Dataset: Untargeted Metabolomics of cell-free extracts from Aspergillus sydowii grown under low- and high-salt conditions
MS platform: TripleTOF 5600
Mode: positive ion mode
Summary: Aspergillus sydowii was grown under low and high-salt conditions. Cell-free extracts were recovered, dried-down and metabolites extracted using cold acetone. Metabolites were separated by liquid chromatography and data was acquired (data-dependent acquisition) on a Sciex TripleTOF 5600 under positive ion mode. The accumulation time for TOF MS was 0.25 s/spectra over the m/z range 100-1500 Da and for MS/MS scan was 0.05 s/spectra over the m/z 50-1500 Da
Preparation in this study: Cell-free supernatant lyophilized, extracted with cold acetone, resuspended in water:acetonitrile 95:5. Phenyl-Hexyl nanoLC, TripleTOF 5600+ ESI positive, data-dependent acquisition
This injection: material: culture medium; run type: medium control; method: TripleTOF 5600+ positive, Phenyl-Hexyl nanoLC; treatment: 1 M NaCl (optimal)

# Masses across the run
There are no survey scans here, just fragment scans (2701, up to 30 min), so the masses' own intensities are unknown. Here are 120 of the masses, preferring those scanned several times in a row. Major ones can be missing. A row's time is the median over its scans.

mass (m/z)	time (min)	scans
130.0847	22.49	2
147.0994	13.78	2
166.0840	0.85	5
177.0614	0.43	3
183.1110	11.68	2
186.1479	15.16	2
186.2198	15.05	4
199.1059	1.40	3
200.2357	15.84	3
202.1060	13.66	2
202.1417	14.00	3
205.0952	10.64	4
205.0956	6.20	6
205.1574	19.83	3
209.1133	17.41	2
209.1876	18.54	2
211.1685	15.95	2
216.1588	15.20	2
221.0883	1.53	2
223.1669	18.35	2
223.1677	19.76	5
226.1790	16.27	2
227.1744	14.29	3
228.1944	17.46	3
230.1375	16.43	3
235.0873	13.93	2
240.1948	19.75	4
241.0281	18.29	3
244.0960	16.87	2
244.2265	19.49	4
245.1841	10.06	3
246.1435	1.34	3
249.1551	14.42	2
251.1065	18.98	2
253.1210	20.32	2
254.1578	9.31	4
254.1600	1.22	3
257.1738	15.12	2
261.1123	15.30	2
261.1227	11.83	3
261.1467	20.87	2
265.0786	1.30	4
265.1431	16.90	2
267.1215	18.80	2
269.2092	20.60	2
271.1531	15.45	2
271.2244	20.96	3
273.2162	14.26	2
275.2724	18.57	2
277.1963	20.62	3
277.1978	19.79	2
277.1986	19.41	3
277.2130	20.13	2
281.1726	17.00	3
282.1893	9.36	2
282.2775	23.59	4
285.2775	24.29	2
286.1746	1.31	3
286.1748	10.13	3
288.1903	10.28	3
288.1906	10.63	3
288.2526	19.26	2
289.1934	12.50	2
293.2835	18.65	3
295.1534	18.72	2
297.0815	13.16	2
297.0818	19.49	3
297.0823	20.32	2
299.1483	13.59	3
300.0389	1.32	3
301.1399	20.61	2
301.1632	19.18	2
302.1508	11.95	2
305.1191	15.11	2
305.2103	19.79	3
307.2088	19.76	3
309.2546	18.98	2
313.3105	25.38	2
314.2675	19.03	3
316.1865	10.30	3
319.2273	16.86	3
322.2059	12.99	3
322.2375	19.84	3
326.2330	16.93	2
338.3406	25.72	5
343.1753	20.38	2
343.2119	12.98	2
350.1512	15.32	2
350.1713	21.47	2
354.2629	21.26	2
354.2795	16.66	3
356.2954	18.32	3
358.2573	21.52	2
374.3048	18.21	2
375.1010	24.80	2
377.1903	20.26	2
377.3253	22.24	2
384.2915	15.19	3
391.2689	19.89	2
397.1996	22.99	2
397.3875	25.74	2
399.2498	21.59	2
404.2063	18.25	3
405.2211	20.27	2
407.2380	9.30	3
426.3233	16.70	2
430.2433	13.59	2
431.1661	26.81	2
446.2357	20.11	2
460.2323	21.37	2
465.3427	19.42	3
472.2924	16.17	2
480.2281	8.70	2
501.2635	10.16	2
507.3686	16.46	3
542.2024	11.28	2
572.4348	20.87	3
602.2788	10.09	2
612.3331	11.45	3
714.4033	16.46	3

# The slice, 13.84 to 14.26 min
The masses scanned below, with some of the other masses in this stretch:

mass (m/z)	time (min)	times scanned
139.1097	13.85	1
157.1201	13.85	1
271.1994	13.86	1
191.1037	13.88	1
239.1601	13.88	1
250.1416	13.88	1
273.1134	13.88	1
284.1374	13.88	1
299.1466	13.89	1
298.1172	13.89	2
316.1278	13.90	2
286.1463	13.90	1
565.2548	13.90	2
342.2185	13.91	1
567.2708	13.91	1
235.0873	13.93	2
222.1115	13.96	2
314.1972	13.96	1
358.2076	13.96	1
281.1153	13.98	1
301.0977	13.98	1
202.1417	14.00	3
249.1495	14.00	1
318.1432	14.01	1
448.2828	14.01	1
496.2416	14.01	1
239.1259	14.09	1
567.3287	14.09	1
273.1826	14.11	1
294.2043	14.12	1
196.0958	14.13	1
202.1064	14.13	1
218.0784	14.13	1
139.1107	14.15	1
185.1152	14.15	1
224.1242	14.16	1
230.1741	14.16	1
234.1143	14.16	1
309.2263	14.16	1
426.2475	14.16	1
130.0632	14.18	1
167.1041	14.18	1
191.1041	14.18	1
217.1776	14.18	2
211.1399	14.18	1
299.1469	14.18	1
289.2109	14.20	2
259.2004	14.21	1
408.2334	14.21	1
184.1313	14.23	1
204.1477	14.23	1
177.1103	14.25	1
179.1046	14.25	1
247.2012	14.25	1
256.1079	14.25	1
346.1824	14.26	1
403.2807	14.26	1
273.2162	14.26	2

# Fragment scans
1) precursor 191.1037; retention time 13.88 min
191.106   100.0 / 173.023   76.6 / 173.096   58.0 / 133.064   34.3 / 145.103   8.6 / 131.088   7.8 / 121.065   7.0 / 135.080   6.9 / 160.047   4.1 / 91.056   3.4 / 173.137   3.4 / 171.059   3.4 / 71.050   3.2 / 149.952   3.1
C12H15O2+; most likely C12H14O2 as [M+H]+. No structure assigned.
Fragment ions:
- 191.106 = C12H15O2+ (precursor)
- 173.096 = C12H13O+ (H2O lost)
- 145.103 = C11H13+ (CH2O2 lost)
- 135.080 = C9H11O+ (C3H4O lost)
- 133.064 = C9H9O+ (C3H6O lost)
- 131.088 = C10H11+ (C2H4O2 lost)
- 121.065 = C8H9O+ (C4H6O lost)
- 91.056 = C7H7+
- 71.050 = C4H7O+

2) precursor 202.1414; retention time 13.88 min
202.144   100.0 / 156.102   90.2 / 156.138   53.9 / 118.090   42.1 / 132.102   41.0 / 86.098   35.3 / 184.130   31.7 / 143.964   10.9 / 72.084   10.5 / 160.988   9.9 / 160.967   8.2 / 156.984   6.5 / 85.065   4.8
C10H20NO3+; most likely C10H19NO3 as [M+H]+. No structure assigned. Likely class: Carboxylic acids and derivatives.
Fragment ions:
- 202.144 = C10H20NO3+ (precursor)
- 156.138 = C9H18NO+ (CH2O2 lost)
- 156.102 = C8H14NO2+ (C2H6O lost)
- 132.102 = C6H14NO2+ (C4H6O lost)
- 86.098 = C5H12N+
- 85.065 = C5H9O+

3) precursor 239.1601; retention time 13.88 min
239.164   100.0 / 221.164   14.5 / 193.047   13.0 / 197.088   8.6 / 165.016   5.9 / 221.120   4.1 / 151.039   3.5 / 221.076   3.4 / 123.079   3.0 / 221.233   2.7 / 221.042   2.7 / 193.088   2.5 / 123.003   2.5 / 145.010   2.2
Ion formula probably C12H24NaO3+. Another ion of the same compound would help confirm this.

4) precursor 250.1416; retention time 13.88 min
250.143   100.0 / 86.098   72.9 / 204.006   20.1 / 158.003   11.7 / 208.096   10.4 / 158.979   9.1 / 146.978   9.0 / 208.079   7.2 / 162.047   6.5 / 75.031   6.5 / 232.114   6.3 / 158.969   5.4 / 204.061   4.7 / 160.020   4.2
Ion formula probably C14H20NO3+.
Fragment ions:
- 250.143 = C14H20NO3+ (precursor)
- 208.096 = C11H14NO3+ (C3H6 lost)
- 86.098 = C5H12N+

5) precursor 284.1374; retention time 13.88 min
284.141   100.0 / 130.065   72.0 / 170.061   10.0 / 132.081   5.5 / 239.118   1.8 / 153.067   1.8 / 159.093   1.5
[M+H]+ of C16H17N3O2: cyclo(L-Trp-L-Pro), O=C1NC(Cc2c[nH]c3ccccc23)C(=O)N2CCCC12, or an isomer much like it.
Fragment ions:
- 284.141 = C16H18N3O2+ (precursor)
- 170.061 = C11H8NO+
- 132.081 = C9H10N+
- 130.065 = C9H8N+

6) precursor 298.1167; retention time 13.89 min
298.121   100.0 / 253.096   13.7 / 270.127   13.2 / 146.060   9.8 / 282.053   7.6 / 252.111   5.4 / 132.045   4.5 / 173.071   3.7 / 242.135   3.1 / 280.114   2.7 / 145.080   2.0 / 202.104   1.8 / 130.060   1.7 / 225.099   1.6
The ion is C16H16N3O3+.
Fragment ions:
- 298.121 = C16H16N3O3+ (precursor)
- 270.127 = C15H16N3O2+ (CO lost)
- 253.096 = C15H13N2O2+ (CH3NO lost)
- 173.071 = C10H9N2O+
- 146.060 = C9H8NO+
- 132.045 = C8H6NO+

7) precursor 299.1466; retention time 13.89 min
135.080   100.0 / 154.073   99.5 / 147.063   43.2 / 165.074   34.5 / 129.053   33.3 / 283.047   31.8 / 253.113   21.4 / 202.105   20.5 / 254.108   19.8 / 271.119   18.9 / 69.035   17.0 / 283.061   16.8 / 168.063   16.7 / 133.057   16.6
Ion formula probably C15H23O6+. A better scan would help confirm this.

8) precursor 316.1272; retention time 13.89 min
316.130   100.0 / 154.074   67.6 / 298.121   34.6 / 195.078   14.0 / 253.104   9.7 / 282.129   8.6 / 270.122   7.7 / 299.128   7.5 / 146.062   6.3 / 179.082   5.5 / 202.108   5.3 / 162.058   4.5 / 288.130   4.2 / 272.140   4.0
C16H18N3O4+; most likely C16H17N3O4 as [M+H]+. No structure assigned.
Candidates for C16H17N3O4 [M+H]+, with the chance of each:
- Asperochramide D, O=C1NC(CC2(O)C(=O)Nc3ccccc32)C(=O)N2CCCC12: 0.11
- none of these: 0.89
Fragment ions:
- 316.130 = C16H18N3O4+ (precursor)
- 298.121 = C16H16N3O3+ (H2O lost)
- 272.140 = C15H18N3O2+ (CO2 lost)
- 270.122 = C15H16N3O2+ (CH2O2 lost)
- 195.078 = C9H11N2O3+
- 179.082 = C9H11N2O2+
- 146.062 = C9H8NO+

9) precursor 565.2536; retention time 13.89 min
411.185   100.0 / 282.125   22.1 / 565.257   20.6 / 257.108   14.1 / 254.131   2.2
Ion formula probably C32H33N6O4+.
Candidates for C32H32N6O4 [M+H]+, with the chance of each:
- O=C1NC(Cc2cn(C34CC5C(=O)N6CCCC6C(=O)N5C3Nc3ccccc34)c3ccccc23)C(=O)N2CCCC12 (in silico): 0.11
- Iso-naseseazine B, O=C1NC(Cc2c[nH]c3cc(C45CC6C(=O)N7CCCC7C(=O)N6C4Nc4ccccc45)ccc23)C(=O)N2CCCC12: 0.08
- none of these: 0.81
Fragment ions:
- 565.257 = C32H33N6O4+ (precursor)
- 282.125 = C16H16N3O2+
- 257.108 = C18H13N2+

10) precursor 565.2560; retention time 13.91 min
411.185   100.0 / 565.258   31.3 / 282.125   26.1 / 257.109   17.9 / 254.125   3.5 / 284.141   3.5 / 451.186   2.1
Ion formula probably C32H33N6O4+.
Candidates for C32H32N6O4 [M+H]+, with the chance of each:
- O=C1NC(Cc2cn(C34CC5C(=O)N6CCCC6C(=O)N5C3Nc3ccccc34)c3ccccc23)C(=O)N2CCCC12 (in silico): 0.11
- Iso-naseseazine B, O=C1NC(Cc2c[nH]c3cc(C45CC6C(=O)N7CCCC7C(=O)N6C4Nc4ccccc45)ccc23)C(=O)N2CCCC12: 0.08
- none of these: 0.81
Fragment ions:
- 565.258 = C32H33N6O4+ (precursor)
- 282.125 = C16H16N3O2+
- 257.109 = C18H13N2+

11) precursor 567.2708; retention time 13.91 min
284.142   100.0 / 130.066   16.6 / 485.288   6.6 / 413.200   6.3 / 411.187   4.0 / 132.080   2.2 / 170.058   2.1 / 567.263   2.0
Elutes with scan 5, and together they fit one molecule, C16H17N3O2, as [M+H]+ there and [2M+H]+ here. The ion is then C32H35N6O4+.
Fragment ions:
- 130.066 = C9H8N+

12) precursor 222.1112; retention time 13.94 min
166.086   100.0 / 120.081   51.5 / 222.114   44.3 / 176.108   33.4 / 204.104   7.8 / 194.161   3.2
[M+H]+ of C12H15NO3, probably 3-phenyl-2-(propanoylamino)propanoic acid, CCC(=O)NC(Cc1ccccc1)C(=O)O.
Candidates for C12H15NO3 [M+H]+, with the chance of each:
- 3-phenyl-2-(propanoylamino)propanoic acid, CCC(=O)NC(Cc1ccccc1)C(=O)O: 0.74
- none of these: 0.26
Fragment ions:
- 222.114 = C12H16NO3+ (precursor)
- 204.104 = C12H14NO2+ (H2O lost)
- 176.108 = C11H14NO+ (CH2O2 lost)
- 166.086 = C9H12NO2+ (piece *NC(Cc1ccccc1)C(=O)O)
- 120.081 = C8H10N+ phenylalanine immonium

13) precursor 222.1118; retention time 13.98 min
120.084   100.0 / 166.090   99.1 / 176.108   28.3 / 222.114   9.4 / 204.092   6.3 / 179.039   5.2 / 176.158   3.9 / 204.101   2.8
The ion is C12H16NO3+. A better scan would help confirm this. Some main peaks are unassigned, so the spectrum may be mixed.

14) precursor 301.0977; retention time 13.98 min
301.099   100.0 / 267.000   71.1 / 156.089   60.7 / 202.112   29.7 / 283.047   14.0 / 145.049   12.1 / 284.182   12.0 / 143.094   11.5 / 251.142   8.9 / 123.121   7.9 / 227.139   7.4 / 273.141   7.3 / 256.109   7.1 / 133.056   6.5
The ion is C14H18N2NaO2S+. Another ion of the same compound would help confirm this.

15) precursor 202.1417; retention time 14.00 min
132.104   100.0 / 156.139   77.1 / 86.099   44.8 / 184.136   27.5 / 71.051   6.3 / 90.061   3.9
C10H20NO3+; most likely C10H19NO3 as [M+H]+. No structure assigned.
Candidates for C10H19NO3 [M+H]+, with the chance of each:
- 3-methyl-2-(2-methylpropanoylamino)pentanoic acid, CCC(C)C(NC(=O)C(C)C)C(=O)O: 0.06
- C4:0 N-Acyl Leucine, CCCC(=O)NC(CC(C)C)C(=O)O: 0.04
- none of these: 0.90
Fragment ions:
- 184.136 = C10H18NO2+ (H2O lost)
- 156.139 = C9H18NO+ (CH2O2 lost)
- 132.104 = C6H14NO2+ (C4H6O lost)
- 71.051 = C4H7O+

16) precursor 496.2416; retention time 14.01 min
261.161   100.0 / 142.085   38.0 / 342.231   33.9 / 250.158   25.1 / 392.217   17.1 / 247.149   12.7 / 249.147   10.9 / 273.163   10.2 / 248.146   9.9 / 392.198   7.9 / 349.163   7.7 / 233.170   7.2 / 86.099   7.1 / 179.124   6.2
[M+H]+ of C25H32F3N3O4, probably Silodosin, CC(Cc1cc2c(c(C(N)=O)c1)N(CCCO)CC2)NCCOc1ccccc1OCC(F)(F)F.
Candidates for C25H32F3N3O4 [M+H]+, with the chance of each:
- Silodosin, CC(Cc1cc2c(c(C(N)=O)c1)N(CCCO)CC2)NCCOc1ccccc1OCC(F)(F)F: 0.78
- none of these: 0.22
Fragment ions:
- 142.085 = C5H11F3N+

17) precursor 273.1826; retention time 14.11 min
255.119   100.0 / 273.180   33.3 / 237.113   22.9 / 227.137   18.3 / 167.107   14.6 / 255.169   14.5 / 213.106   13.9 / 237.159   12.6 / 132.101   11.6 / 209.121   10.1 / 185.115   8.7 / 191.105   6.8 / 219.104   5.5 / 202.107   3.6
Ion formula probably C13H25N2O4+. A better scan would help confirm this.

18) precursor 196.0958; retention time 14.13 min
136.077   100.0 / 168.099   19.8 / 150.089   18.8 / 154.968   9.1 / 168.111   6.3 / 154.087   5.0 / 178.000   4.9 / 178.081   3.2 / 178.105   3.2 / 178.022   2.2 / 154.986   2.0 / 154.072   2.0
The ion is C10H14NO3+. A better scan would help confirm this.
Fragment ions:
- 154.087 = C8H12NO2+ (C2H2O lost)
- 136.077 = C8H10NO+ (C2H4O2 lost)

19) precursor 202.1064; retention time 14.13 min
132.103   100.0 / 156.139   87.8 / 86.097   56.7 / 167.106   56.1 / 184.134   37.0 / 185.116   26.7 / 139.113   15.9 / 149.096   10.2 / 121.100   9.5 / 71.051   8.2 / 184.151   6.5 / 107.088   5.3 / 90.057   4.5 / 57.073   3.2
Ion formula probably C9H16NO4+.

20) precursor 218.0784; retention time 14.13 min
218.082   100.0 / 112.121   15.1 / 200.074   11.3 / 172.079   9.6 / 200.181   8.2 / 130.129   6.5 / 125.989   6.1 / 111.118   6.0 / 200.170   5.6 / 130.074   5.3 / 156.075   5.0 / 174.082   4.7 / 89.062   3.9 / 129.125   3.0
The ion is C10H13NNaO3+. Another ion of the same compound would help confirm this.

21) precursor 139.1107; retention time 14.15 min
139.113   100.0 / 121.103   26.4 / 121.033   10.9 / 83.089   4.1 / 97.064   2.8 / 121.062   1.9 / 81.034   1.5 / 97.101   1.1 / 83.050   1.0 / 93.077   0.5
C9H15O+; most likely C9H14O as [M+H]+. No structure assigned.
Candidates, with the chance of each:
- CC(C)C1C=CC(=O)CC1 as [M+H]+: 0.03
- 2-ethenyl-2-methylcyclohexan-1-one, C=CC1(C)CCCCC1=O as [M+H]+: 0.03
- 4-(propan-2-yl)cyclohex-3-en-1-one, CC(C)C1=CCC(=O)CC1 as [M+H]+: 0.03
- 4-Hydroxynonenal, CCCCCC(O)C=CC=O as [M+H-H2O]+: 0.03
- 3,5,6-trimethylcyclohex-3-en-1-one, CC1=CC(C)C(C)C(=O)C1 as [M+H]+: 0.03
- none of these: 0.85
Fragment ions:
- 139.113 = C9H15O+ (precursor)
- 121.103 = C9H13+ (H2O lost)
- 97.101 = C7H13+ (C2H2O lost)
- 97.064 = C6H9O+ (C3H6 lost)
- 81.034 = C5H5O+ (C4H10 lost)

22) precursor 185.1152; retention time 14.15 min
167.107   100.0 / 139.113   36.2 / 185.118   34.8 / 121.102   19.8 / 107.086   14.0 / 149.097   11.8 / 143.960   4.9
C10H17O3+; most likely C10H16O3 as [M+H]+. No structure assigned.
Fragment ions:
- 185.118 = C10H17O3+ (precursor)
- 167.107 = C10H15O2+ (H2O lost)
- 149.097 = C10H13O+ (2 H2O lost)
- 139.113 = C9H15O+ (CH2O2 lost)
- 121.102 = C9H13+ (CH2O2 + H2O lost)
- 107.086 = C8H11+ (C2H6O3 lost)

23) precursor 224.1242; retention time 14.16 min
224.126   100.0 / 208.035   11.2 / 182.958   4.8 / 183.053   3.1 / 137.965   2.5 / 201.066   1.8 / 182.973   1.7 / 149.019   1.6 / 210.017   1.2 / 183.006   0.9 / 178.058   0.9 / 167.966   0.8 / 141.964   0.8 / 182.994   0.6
Ion formula probably C10H19NNaO3+. Another ion of the same compound would help confirm this.

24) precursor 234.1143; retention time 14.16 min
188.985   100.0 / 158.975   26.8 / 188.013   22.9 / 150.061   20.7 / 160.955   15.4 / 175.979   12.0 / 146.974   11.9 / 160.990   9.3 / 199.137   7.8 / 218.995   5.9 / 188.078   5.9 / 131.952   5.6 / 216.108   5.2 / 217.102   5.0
Reads as calcium adduct ion (CaC10H21NONa+).

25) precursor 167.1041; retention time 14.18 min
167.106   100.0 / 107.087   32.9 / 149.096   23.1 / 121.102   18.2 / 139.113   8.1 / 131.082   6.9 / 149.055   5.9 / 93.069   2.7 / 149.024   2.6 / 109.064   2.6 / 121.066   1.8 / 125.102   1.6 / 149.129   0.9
Elutes with scan 22, and the two masses fit one molecule, C10H16O3, as [M+H]+ there and [M+H-H2O]+ here. Without that clue: Ion formula probably C8H16NaO2+.
Fragment ions:
- 167.106 = C8H16NaO2+ (precursor)
- 149.096 = C8H14NaO+ (H2O lost)
- 107.087 = C8H11+

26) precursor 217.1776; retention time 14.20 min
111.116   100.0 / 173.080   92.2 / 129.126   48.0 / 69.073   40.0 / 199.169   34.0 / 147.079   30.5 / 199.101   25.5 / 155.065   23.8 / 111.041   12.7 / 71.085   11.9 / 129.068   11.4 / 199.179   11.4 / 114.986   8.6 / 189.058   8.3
C12H25O3+; most likely C12H24O3 as [M+H]+. No structure assigned.

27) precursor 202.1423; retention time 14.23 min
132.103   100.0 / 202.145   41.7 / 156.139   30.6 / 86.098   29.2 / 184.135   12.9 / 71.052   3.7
C10H20NO3+; most likely C10H19NO3 as [M+H]+. No structure assigned.
Candidates for C10H19NO3 [M+H]+, with the chance of each:
- 3-methyl-2-(2-methylpropanoylamino)pentanoic acid, CCC(C)C(NC(=O)C(C)C)C(=O)O: 0.06
- C4:0 N-Acyl Leucine, CCCC(=O)NC(CC(C)C)C(=O)O: 0.04
- none of these: 0.90
Fragment ions:
- 202.145 = C10H20NO3+ (precursor)
- 184.135 = C10H18NO2+ (H2O lost)
- 156.139 = C9H18NO+ (CH2O2 lost)
- 132.103 = C6H14NO2+ (C4H6O lost)
- 86.098 = C5H12N+

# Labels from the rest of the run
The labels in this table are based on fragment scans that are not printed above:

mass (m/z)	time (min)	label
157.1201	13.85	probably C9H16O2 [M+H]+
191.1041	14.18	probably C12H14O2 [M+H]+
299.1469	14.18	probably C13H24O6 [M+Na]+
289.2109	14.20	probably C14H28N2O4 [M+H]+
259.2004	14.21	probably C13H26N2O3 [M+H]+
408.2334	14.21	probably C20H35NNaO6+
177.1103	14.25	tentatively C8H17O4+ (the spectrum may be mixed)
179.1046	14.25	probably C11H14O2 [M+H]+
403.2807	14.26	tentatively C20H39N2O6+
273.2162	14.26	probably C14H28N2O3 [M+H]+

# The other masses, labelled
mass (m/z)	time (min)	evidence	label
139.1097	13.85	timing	probably [M+H-H2O]+ of the molecule that gives 157.1201 (C9H16O2)
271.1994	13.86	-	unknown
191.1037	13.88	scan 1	probably C12H14O2 [M+H]+
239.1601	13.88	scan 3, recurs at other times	tentatively C12H24NaO3+ (perhaps background, or a peak's tail)
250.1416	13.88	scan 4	tentatively C14H20NO3+
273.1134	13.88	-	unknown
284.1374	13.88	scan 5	cyclo(L-Trp-L-Pro) or an isomer, C16H17N3O2 [M+H]+
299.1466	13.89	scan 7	tentatively C15H23O6+
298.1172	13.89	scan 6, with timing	probably [M+H-H2O]+ of the molecule that gives 316.1278 (C16H17N3O4)
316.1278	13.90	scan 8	probably C16H17N3O4 [M+H]+
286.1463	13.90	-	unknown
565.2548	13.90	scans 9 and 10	tentatively C32H33N6O4+
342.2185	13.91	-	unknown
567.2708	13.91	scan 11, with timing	probably [2M+H]+ of the molecule that gives 284.1374 (cyclo(L-Trp-L-Pro) or an isomer)
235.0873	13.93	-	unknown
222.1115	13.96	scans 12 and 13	likely 3-phenyl-2-(propanoylamino)propanoic acid, C12H15NO3 [M+H]+
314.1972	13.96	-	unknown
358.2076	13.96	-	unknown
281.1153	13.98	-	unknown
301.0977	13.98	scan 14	probably C14H18N2NaO2S+
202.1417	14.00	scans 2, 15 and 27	probably C10H19NO3 [M+H]+
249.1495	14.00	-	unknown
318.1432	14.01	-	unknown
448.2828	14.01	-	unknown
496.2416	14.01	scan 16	likely Silodosin, C25H32F3N3O4 [M+H]+
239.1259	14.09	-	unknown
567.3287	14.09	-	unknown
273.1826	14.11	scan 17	tentatively C13H25N2O4+
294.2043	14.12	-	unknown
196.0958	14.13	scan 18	probably C10H14NO3+
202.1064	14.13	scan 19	tentatively C9H16NO4+
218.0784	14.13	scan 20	probably C10H13NNaO3+
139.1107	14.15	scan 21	probably C9H14O [M+H]+
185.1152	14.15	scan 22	probably C10H16O3 [M+H]+
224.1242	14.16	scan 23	tentatively C10H19NNaO3+
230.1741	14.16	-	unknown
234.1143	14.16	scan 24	probably a calcium adduct ion
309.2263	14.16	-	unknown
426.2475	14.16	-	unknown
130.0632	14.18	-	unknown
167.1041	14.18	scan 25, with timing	tentatively C8H16NaO2+, though it may just be [M+H-H2O]+ of the molecule that gives 185.1152 (C10H16O3)
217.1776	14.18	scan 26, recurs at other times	probably C12H24O3 [M+H]+ (perhaps background, or a peak's tail)
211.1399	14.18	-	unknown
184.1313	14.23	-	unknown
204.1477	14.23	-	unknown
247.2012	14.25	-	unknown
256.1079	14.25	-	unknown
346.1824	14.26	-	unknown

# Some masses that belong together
- At 13.85 min, 2 masses probably come from one molecule, C9H16O2: 157.1201 [M+H]+ and 139.1097 [M+H-H2O]+.
- At 13.88 min, 2 masses probably come from one molecule, cyclo(L-Trp-L-Pro) or an isomer (C16H17N3O2): 284.1374 [M+H]+ and 567.2708 [2M+H]+.
- At 13.90 min, 2 masses probably come from one molecule, C16H17N3O4: 316.1278 [M+H]+ and 298.1172 [M+H-H2O]+.